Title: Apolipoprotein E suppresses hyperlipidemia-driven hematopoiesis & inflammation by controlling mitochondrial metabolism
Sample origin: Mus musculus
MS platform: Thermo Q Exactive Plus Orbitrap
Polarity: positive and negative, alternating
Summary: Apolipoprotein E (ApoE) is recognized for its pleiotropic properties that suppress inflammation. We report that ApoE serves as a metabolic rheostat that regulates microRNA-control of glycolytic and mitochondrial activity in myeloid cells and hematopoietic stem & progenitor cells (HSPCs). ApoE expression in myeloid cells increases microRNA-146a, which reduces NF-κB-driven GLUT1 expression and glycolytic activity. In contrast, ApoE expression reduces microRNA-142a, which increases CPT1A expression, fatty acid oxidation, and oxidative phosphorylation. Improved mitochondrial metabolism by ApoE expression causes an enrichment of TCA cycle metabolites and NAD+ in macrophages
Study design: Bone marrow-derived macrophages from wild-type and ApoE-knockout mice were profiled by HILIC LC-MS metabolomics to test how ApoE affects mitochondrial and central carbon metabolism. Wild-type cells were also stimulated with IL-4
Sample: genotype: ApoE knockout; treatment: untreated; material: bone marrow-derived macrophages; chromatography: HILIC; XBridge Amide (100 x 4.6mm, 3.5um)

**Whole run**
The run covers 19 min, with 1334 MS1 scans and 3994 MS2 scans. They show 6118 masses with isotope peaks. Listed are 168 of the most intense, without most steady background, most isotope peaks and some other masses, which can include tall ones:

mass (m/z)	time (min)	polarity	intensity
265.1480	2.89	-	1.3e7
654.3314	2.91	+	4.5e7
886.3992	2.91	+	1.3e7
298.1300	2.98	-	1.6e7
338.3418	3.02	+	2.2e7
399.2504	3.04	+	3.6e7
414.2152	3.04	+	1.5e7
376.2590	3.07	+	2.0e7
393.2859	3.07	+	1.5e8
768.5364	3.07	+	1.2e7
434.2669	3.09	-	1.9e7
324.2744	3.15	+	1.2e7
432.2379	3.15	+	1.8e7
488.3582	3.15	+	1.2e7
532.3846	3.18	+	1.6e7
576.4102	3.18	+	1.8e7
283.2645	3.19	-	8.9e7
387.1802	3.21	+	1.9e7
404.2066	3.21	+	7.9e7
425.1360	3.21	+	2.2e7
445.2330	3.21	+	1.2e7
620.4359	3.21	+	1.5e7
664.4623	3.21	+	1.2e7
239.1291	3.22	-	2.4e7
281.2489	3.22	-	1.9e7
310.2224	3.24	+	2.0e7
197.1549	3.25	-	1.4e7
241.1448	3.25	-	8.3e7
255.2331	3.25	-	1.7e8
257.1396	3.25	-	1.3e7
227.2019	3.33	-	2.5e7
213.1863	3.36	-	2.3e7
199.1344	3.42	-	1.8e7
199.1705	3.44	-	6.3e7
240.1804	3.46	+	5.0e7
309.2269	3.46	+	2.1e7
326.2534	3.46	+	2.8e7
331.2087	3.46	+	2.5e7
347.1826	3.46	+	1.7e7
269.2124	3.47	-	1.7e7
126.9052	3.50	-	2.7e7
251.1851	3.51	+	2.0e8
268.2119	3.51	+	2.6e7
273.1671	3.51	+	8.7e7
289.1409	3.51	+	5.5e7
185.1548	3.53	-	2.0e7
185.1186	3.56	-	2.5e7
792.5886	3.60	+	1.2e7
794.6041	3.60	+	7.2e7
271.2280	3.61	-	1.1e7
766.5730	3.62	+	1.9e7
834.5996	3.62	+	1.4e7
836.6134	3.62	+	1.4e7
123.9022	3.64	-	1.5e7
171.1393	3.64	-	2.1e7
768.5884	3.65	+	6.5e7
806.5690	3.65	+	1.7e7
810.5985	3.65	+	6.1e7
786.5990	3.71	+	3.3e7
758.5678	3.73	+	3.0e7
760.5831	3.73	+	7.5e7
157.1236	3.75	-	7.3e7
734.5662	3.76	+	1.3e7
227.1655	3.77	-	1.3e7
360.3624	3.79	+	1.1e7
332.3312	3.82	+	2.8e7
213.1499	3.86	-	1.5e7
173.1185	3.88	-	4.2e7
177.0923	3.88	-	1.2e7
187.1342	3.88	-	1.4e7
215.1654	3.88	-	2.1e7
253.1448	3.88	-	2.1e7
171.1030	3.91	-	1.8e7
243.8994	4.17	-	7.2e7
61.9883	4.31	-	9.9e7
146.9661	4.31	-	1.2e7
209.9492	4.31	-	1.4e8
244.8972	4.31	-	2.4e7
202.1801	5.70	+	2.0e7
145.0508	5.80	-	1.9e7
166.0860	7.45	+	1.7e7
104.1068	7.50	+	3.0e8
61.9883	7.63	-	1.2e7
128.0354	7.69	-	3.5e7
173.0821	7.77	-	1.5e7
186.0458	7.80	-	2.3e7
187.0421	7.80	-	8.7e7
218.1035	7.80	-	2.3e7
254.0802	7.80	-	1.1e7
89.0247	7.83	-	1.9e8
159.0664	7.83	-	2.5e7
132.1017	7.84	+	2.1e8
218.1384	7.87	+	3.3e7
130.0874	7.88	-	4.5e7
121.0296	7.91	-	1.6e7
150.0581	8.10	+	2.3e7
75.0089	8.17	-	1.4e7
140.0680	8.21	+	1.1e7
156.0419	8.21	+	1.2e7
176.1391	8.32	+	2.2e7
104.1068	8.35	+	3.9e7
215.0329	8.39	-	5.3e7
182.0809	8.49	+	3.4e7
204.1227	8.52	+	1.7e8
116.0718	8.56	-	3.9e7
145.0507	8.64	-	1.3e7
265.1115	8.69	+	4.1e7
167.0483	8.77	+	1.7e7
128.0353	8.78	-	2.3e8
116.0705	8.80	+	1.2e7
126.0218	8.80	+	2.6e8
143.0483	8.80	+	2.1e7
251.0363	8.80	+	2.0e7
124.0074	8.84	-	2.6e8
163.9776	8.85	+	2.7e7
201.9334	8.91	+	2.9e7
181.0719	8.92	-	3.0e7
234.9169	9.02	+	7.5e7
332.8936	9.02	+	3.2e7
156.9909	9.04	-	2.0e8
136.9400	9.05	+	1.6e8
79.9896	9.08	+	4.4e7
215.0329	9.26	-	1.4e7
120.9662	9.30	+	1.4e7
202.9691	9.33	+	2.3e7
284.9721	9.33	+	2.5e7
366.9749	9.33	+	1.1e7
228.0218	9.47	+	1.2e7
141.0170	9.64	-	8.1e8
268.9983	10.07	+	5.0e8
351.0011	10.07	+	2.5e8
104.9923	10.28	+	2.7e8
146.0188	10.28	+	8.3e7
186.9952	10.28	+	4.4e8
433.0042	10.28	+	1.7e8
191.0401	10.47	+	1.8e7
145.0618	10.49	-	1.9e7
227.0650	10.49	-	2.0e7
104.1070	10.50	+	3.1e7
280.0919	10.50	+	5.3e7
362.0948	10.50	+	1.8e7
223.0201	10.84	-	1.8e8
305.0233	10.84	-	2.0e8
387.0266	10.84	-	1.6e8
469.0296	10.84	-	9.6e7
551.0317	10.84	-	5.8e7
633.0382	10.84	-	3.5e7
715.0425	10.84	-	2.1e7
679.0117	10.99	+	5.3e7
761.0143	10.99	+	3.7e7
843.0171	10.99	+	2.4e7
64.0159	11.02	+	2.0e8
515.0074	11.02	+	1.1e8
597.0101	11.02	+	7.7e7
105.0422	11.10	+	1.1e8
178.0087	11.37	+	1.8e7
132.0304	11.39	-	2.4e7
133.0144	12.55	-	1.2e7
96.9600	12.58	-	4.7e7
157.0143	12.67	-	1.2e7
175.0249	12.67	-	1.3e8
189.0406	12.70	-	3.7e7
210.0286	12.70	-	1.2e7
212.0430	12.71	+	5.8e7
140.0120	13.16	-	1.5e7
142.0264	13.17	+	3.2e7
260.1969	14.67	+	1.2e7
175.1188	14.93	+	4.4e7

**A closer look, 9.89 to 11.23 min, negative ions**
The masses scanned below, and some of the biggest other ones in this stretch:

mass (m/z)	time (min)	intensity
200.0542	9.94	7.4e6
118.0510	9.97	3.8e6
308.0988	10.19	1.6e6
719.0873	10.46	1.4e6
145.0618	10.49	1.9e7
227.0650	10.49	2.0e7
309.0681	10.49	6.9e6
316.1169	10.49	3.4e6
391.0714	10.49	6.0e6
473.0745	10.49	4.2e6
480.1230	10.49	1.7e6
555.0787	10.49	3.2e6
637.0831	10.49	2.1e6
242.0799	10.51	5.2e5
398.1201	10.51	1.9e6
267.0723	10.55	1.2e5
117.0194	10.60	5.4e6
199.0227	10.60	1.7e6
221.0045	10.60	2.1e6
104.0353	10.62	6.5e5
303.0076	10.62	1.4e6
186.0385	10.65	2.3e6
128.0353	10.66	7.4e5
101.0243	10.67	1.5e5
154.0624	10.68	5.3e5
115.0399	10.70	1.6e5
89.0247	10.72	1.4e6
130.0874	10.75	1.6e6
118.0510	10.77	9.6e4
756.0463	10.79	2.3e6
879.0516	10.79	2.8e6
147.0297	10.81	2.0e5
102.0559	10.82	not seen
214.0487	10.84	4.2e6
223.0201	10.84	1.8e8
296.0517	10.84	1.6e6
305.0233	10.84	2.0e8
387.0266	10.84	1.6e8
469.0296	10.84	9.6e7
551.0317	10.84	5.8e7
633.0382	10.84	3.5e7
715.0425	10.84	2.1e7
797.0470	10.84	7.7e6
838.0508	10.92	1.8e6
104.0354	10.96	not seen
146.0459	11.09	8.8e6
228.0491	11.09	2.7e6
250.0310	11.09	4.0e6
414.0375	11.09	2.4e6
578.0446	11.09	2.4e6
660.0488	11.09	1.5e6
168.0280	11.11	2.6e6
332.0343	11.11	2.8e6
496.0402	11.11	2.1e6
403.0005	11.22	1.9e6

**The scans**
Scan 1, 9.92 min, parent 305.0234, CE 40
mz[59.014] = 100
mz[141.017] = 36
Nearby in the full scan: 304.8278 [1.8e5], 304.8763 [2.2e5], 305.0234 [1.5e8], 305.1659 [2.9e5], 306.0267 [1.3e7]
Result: Probably not a sample metabolite as such: salt cluster ion, C8H12O8Na3-. (p = 0.97)

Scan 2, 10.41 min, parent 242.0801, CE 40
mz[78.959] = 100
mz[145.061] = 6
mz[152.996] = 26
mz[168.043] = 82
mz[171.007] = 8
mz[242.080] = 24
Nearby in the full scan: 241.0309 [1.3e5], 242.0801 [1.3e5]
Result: Composition C7H17NO6P-; not identified further. (p = 1.00).
Fragment ions:
78.959: O3P- (C7H17NO3 lost)
152.996: C3H6O5P- (C4H11NO lost)
168.043: C4H11NO4P- (C3H6O2 lost)
171.007: C3H8O6P- (C4H9N lost)
242.080: precursor

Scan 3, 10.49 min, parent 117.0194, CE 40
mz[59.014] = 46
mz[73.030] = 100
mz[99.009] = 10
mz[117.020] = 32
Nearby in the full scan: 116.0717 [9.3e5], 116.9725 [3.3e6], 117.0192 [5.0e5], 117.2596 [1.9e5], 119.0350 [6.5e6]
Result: Ion C4H5O4-, likely [M-H]- of C4H6O4; structure open. (p = 0.98).
Fragment ions:
59.014: C2H3O2- (C2H2O2 lost)
73.030: C3H5O2- (CO2 lost)
99.009: C4H3O3- (H2O lost)
117.020: precursor
Chance of each structure for C4H6O4 [M-H]-:
Succinic acid, O=C(O)CCC(=O)O, p=0.38
not listed, p=0.62

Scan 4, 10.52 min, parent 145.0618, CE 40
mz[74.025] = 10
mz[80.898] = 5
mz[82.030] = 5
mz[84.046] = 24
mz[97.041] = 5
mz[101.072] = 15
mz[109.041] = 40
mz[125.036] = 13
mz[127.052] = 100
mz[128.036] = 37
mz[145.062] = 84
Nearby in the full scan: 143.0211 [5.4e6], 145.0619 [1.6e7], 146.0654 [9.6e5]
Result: Glutamine, C5H10N2O3, [M-H]-, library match (level 2). SMILES N=C(O)CCC(N)C(=O)O Ambiguous: Ala-gly (CC(N)C(=O)NCC(=O)O) fits too.
Fragment ions:
74.025: C2H4NO2- (C3H5NO lost)
84.046: C4H6NO- (CH3NO2 lost)
101.072: C4H9N2O- (CO2 lost)
109.041: C5H5N2O- (2 H2O lost)
127.052: C5H7N2O2- (H2O lost)
128.036: C5H6NO3- (NH3 lost)
145.062: precursor

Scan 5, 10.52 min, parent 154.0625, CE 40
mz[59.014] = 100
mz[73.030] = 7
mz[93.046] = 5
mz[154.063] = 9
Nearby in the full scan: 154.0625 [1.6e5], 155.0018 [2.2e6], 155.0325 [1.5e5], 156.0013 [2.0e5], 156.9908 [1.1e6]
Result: [M-H]- of C6H9N3O2: histidine, NC(Cc1c[nH]cn1)C(=O)O. (p = 0.95).
Fragment ions:
59.014: C2H3O2- acetate or sugar cross-ring ion
73.030: C3H5O2- (C3H3N3 lost)
93.046: C5H5N2- (CH3NO2 lost)
154.063: precursor
Chance of each structure for C6H9N3O2 [M-H]-:
histidine, NC(Cc1c[nH]cn1)C(=O)O, p=0.95
not listed, p=0.05

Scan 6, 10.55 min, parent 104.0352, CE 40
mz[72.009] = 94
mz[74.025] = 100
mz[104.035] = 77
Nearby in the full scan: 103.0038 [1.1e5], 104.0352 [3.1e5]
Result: Ion C3H6NO3-, likely [M-H]- of C3H7NO3; structure open. (p = 0.98).
Fragment ions:
72.009: C2H2NO2- (CH4O lost)
74.025: C2H4NO2- (CH2O lost)
104.035: precursor
Chance of each structure for C3H7NO3 [M-H]-:
SERINE, NC(CO)C(=O)O, p=0.48
2,3-dihydroxypropanamide, NC(=O)C(O)CO, p=0.13
not listed, p=0.39

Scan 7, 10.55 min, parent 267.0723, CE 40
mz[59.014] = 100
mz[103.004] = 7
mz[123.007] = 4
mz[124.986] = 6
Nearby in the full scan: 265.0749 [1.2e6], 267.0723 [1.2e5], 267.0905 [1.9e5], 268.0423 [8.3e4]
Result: Tentative formulas, best first: C9H15O9- 0.81. If right, neutral C9H16O9, [M-H]-. Under C9H15O9-: assigned ions: 103.004 C3H3O4-, 59.014 C2H3O2-. The spectrum may be mixed.

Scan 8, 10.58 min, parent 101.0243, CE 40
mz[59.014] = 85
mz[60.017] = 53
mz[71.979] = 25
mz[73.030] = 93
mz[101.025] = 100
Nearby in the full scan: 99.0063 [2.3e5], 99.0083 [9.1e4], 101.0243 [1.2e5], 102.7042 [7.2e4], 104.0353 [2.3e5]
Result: Composition C4H5O3-; not identified further. (p = 0.96).
Fragment ions:
59.014: C2H3O2- (C2H2O lost)
73.030: C3H5O2- (CO lost)
101.025: precursor

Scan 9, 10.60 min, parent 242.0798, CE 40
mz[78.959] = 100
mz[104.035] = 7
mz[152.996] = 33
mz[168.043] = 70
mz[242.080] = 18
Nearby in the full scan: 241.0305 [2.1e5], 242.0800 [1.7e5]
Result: Composition C7H17NO6P-; not identified further. (p = 1.00).
Fragment ions:
78.959: O3P- (C7H17NO3 lost)
104.035: C3H6NO3- (C4H11O3P lost)
152.996: C3H6O5P- (C4H11NO lost)
168.043: C4H11NO4P- (C3H6O2 lost)
242.080: precursor

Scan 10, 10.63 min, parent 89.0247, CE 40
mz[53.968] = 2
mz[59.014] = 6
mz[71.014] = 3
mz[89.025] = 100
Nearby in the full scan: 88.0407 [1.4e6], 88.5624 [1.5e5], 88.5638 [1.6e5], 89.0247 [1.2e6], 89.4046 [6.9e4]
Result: Ion C3H5O3-, likely [M-H]- of C3H6O3; structure open. (p = 0.84).
Fragment ions:
59.014: C2H3O2- (CH2O lost)
71.014: C3H3O2- (H2O lost)
89.025: precursor
Chance of each structure for C3H6O3 [M-H]-:
cyclopropane-1,1,2-triol, OC1CC1(O)O, p=0.28
Dihydroxyacetone, O=C(CO)CO, p=0.11
3-(hydroxymethyl)oxiran-2-ol, OCC1OC1O, p=0.08
not listed, p=0.53

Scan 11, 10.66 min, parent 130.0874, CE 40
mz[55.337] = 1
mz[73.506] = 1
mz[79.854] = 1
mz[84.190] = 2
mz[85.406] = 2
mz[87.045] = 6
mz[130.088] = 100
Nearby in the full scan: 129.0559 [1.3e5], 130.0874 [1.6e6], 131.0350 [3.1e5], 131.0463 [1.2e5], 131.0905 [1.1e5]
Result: Composition C6H12NO2-; not identified further. This scan alone may not settle the call.

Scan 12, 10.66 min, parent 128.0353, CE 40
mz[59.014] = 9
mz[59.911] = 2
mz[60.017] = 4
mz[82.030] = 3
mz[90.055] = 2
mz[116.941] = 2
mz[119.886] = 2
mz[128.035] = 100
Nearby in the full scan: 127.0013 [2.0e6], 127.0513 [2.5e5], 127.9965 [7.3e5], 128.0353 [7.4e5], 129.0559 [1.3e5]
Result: Ion formula probably C5H6NO3-.

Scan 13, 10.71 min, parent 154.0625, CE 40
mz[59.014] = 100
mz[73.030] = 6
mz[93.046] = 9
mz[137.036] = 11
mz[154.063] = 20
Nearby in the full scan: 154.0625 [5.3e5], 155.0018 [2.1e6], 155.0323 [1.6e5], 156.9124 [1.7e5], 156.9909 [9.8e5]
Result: [M-H]- of C6H9N3O2: histidine, NC(Cc1c[nH]cn1)C(=O)O. (p = 0.95). Class: Carboxylic acids and derivatives.
Fragment ions:
59.014: C2H3O2- acetate or sugar cross-ring ion
73.030: C3H5O2- (C3H3N3 lost)
93.046: C5H5N2- (CH3NO2 lost)
137.036: C6H5N2O2- (NH3 lost)
154.063: precursor
Chance of each structure for C6H9N3O2 [M-H]-:
histidine, NC(Cc1c[nH]cn1)C(=O)O, p=0.95
not listed, p=0.05

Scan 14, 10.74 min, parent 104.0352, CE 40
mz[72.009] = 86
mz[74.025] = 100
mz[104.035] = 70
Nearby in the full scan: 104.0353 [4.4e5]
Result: [M-H]- of C3H7NO3, probably SERINE, NC(CO)C(=O)O. (p = 0.89). Class: Carboxylic acids and derivatives.
Fragment ions:
72.009: C2H2NO2- (CH4O lost)
74.025: C2H4NO2- glycinate
104.035: precursor
Chance of each structure for C3H7NO3 [M-H]-:
SERINE, NC(CO)C(=O)O, p=0.89
not listed, p=0.11

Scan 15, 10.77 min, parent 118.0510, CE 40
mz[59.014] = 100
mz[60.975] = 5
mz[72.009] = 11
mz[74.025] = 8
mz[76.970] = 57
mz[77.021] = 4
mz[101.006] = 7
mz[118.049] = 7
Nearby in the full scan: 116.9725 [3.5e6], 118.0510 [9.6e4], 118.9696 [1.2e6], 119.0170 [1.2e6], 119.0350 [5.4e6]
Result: Ion C4H8NO3-, likely [M-H]- of C4H9NO3; structure open. This scan alone may not settle the call. (p = 0.93) The spectrum may be mixed.
Fragment ions:
59.014: C2H3O2- (C2H5NO lost)
72.009: C2H2NO2- (C2H6O lost)
74.025: C2H4NO2- (C2H4O lost)
Chance of each structure for C4H9NO3 [M-H]-:
.gamma.-Amino-.beta.-hydroxybutyric acid, NCC(O)CC(=O)O, p=0.35
threonine, CC(O)C(N)C(=O)O, p=0.10
N-ethoxy-N-hydroxyacetamide, CCON(O)C(C)=O, p=0.04
N-hydroxy-N-(2-hydroxyethyl)acetamide, CC(=O)N(O)CCO, p=0.03
not listed, p=0.48

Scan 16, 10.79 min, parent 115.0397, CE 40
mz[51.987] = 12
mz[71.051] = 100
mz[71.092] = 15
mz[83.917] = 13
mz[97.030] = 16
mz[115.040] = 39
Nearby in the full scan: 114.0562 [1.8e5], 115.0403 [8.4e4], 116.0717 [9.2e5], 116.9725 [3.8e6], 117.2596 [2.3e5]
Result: Ion C5H7O3-, likely [M-H]- of C5H8O3; structure open. (p = 0.82).
Fragment ions:
71.051: C4H7O- (CO2 lost)
97.030: C5H5O2- (H2O lost)
115.040: precursor
Chance of each structure for C5H8O3 [M-H]-:
Levulinic acid, CC(=O)CCC(=O)O, p=0.36
5-oxopentanoate, O=CCCCC(=O)O, p=0.07
not listed, p=0.57

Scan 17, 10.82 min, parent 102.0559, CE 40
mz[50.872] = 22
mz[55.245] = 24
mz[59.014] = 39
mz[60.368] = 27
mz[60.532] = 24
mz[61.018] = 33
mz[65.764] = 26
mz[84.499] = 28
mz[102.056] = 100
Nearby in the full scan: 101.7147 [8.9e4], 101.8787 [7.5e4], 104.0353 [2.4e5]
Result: Composition C4H8NO2-; not identified further. This scan alone may not settle the call.

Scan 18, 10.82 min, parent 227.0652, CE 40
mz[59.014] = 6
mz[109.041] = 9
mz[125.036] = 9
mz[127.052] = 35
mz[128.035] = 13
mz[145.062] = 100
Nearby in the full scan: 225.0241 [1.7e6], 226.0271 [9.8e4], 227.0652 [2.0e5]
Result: This mass peaks at the same time as that of scan 4, and together they fit one molecule, C5H10N2O3, as [M-H]- there and [M-H+CH3COONa]- here. Going by this scan only: By mass alone: 145.062 C5H9N2O3-, 128.035 C5H6NO3-, 127.052 C5H7N2O2-, 59.014 C2H3O2-.

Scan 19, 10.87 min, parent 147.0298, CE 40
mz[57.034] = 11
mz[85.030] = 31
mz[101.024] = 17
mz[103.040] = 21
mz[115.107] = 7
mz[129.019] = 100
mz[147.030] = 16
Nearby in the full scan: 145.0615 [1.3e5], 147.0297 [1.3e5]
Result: Putatively 2-Hydroxyglutaric acid (C5H8O5, [M-H]-): C(CC(=O)O)C(O)C(=O)O Could also be 3-Hydroxyglutaric acid (O=C(O)CC(O)CC(=O)O).
Fragment ions:
57.034: C3H5O- (C2H2O4 lost)
85.030: C4H5O2- (CH2O3 lost)
101.024: C4H5O3- (CH2O2 lost)
103.040: C4H7O3- (CO2 lost)
129.019: C5H5O4- (H2O lost)
147.030: precursor

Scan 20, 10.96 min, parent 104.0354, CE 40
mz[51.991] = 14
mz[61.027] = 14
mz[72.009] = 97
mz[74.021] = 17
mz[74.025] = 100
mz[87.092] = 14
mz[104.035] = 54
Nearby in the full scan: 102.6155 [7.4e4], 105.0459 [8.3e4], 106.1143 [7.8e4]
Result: Ion C3H6NO3-, likely [M-H]- of C3H7NO3; structure open. (p = 0.82).
Fragment ions:
72.009: C2H2NO2- (CH4O lost)
74.025: C2H4NO2- (CH2O lost)
104.035: precursor
Chance of each structure for C3H7NO3 [M-H]-:
SERINE, NC(CO)C(=O)O, p=0.16
2-hydroxy-2-methoxyacetamide, COC(O)C(N)=O, p=0.06
2,3-dihydroxypropanamide, NC(=O)C(O)CO, p=0.03
N-hydroxy-2-methoxyacetamide, COCC(=O)NO, p=0.03
not listed, p=0.72

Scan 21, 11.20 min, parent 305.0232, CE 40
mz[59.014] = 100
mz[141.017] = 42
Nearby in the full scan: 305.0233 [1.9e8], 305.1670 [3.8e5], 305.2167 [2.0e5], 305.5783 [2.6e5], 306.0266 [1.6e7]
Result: Probably not a sample metabolite as such: salt cluster ion, C8H12O8Na3-. (p = 0.97)

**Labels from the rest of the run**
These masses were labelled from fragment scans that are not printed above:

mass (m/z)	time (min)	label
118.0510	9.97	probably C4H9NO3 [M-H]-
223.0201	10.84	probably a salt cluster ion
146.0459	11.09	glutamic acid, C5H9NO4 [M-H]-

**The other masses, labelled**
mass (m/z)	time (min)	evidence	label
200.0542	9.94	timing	probably [M-H+CH3COONa]- of the molecule that gives 118.0510 (C4H9NO3)
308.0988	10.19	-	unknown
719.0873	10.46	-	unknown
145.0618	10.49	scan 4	putatively Glutamine or an isomer, C5H10N2O3 [M-H]-
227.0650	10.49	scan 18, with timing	probably [M-H+CH3COONa]- of the molecule that gives 145.0618 (putatively Glutamine or an isomer)
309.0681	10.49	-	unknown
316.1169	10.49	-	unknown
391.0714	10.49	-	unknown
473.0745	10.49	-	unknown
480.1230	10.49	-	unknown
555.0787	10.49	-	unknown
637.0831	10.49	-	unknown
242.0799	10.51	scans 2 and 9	C7H17NO6P-
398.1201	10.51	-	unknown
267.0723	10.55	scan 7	unknown
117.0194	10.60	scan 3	probably C4H6O4 [M-H]-
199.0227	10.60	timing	probably [M-H+CH3COONa]- of the molecule that gives 117.0194 (C4H6O4)
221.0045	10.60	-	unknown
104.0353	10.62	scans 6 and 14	likely SERINE, C3H7NO3 [M-H]-
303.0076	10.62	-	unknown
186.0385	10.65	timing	probably [M-H+CH3COONa]- of the molecule that gives 104.0353 (likely SERINE)
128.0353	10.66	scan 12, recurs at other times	tentatively C5H6NO3- (perhaps background, or a peak's tail)
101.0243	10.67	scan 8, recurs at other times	C4H5O3- (perhaps background, or a peak's tail)
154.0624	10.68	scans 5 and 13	histidine, C6H9N3O2 [M-H]-
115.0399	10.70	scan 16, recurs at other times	probably C5H8O3 [M-H]- (perhaps background, or a peak's tail)
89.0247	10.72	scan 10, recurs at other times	probably C3H6O3 [M-H]- (perhaps background, or a peak's tail)
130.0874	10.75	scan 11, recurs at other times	probably C6H12NO2- (perhaps background, or a peak's tail)
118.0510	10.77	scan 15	probably C4H9NO3 [M-H]- (the spectrum may be mixed)
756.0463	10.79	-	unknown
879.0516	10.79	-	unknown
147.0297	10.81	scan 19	putatively 2-Hydroxyglutaric acid or an isomer, C5H8O5 [M-H]-
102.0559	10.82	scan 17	probably C4H8NO2- (not in the survey scan, so doubtful)
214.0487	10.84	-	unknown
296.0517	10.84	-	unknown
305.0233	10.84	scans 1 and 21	probably a salt cluster ion
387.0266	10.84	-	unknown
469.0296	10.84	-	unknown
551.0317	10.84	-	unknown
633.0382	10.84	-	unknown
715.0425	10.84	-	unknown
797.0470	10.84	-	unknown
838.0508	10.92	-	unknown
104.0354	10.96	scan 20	probably C3H7NO3 [M-H]- (not in the survey scan, so doubtful)
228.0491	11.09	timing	probably [M-H+CH3COONa]- of the molecule that gives 146.0459 (glutamic acid)
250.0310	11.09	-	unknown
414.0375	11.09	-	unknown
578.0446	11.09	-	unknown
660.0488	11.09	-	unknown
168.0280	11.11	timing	probably [M+Na-2H]- of the molecule that gives 146.0459 (glutamic acid)
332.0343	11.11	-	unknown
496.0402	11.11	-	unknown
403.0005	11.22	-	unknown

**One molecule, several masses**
- At 9.97 min, 2 masses probably come from one molecule, C4H9NO3: 118.0510 [M-H]- and 200.0542 [M-H+CH3COONa]-.
- At 10.49 min, 2 masses probably come from one molecule, putatively Glutamine or an isomer (C5H10N2O3): 145.0618 [M-H]- and 227.0650 [M-H+CH3COONa]-.
- At 10.60 min, 2 masses probably come from one molecule, C4H6O4: 117.0194 [M-H]- and 199.0227 [M-H+CH3COONa]-.
- At 10.62 min, 2 masses probably come from one molecule, likely SERINE (C3H7NO3): 104.0353 [M-H]- and 186.0385 [M-H+CH3COONa]-.
- At 11.09 min, 3 masses probably come from one molecule, glutamic acid (C5H9NO4): 146.0459 [M-H]-, 168.0280 [M+Na-2H]- and 228.0491 [M-H+CH3COONa]-.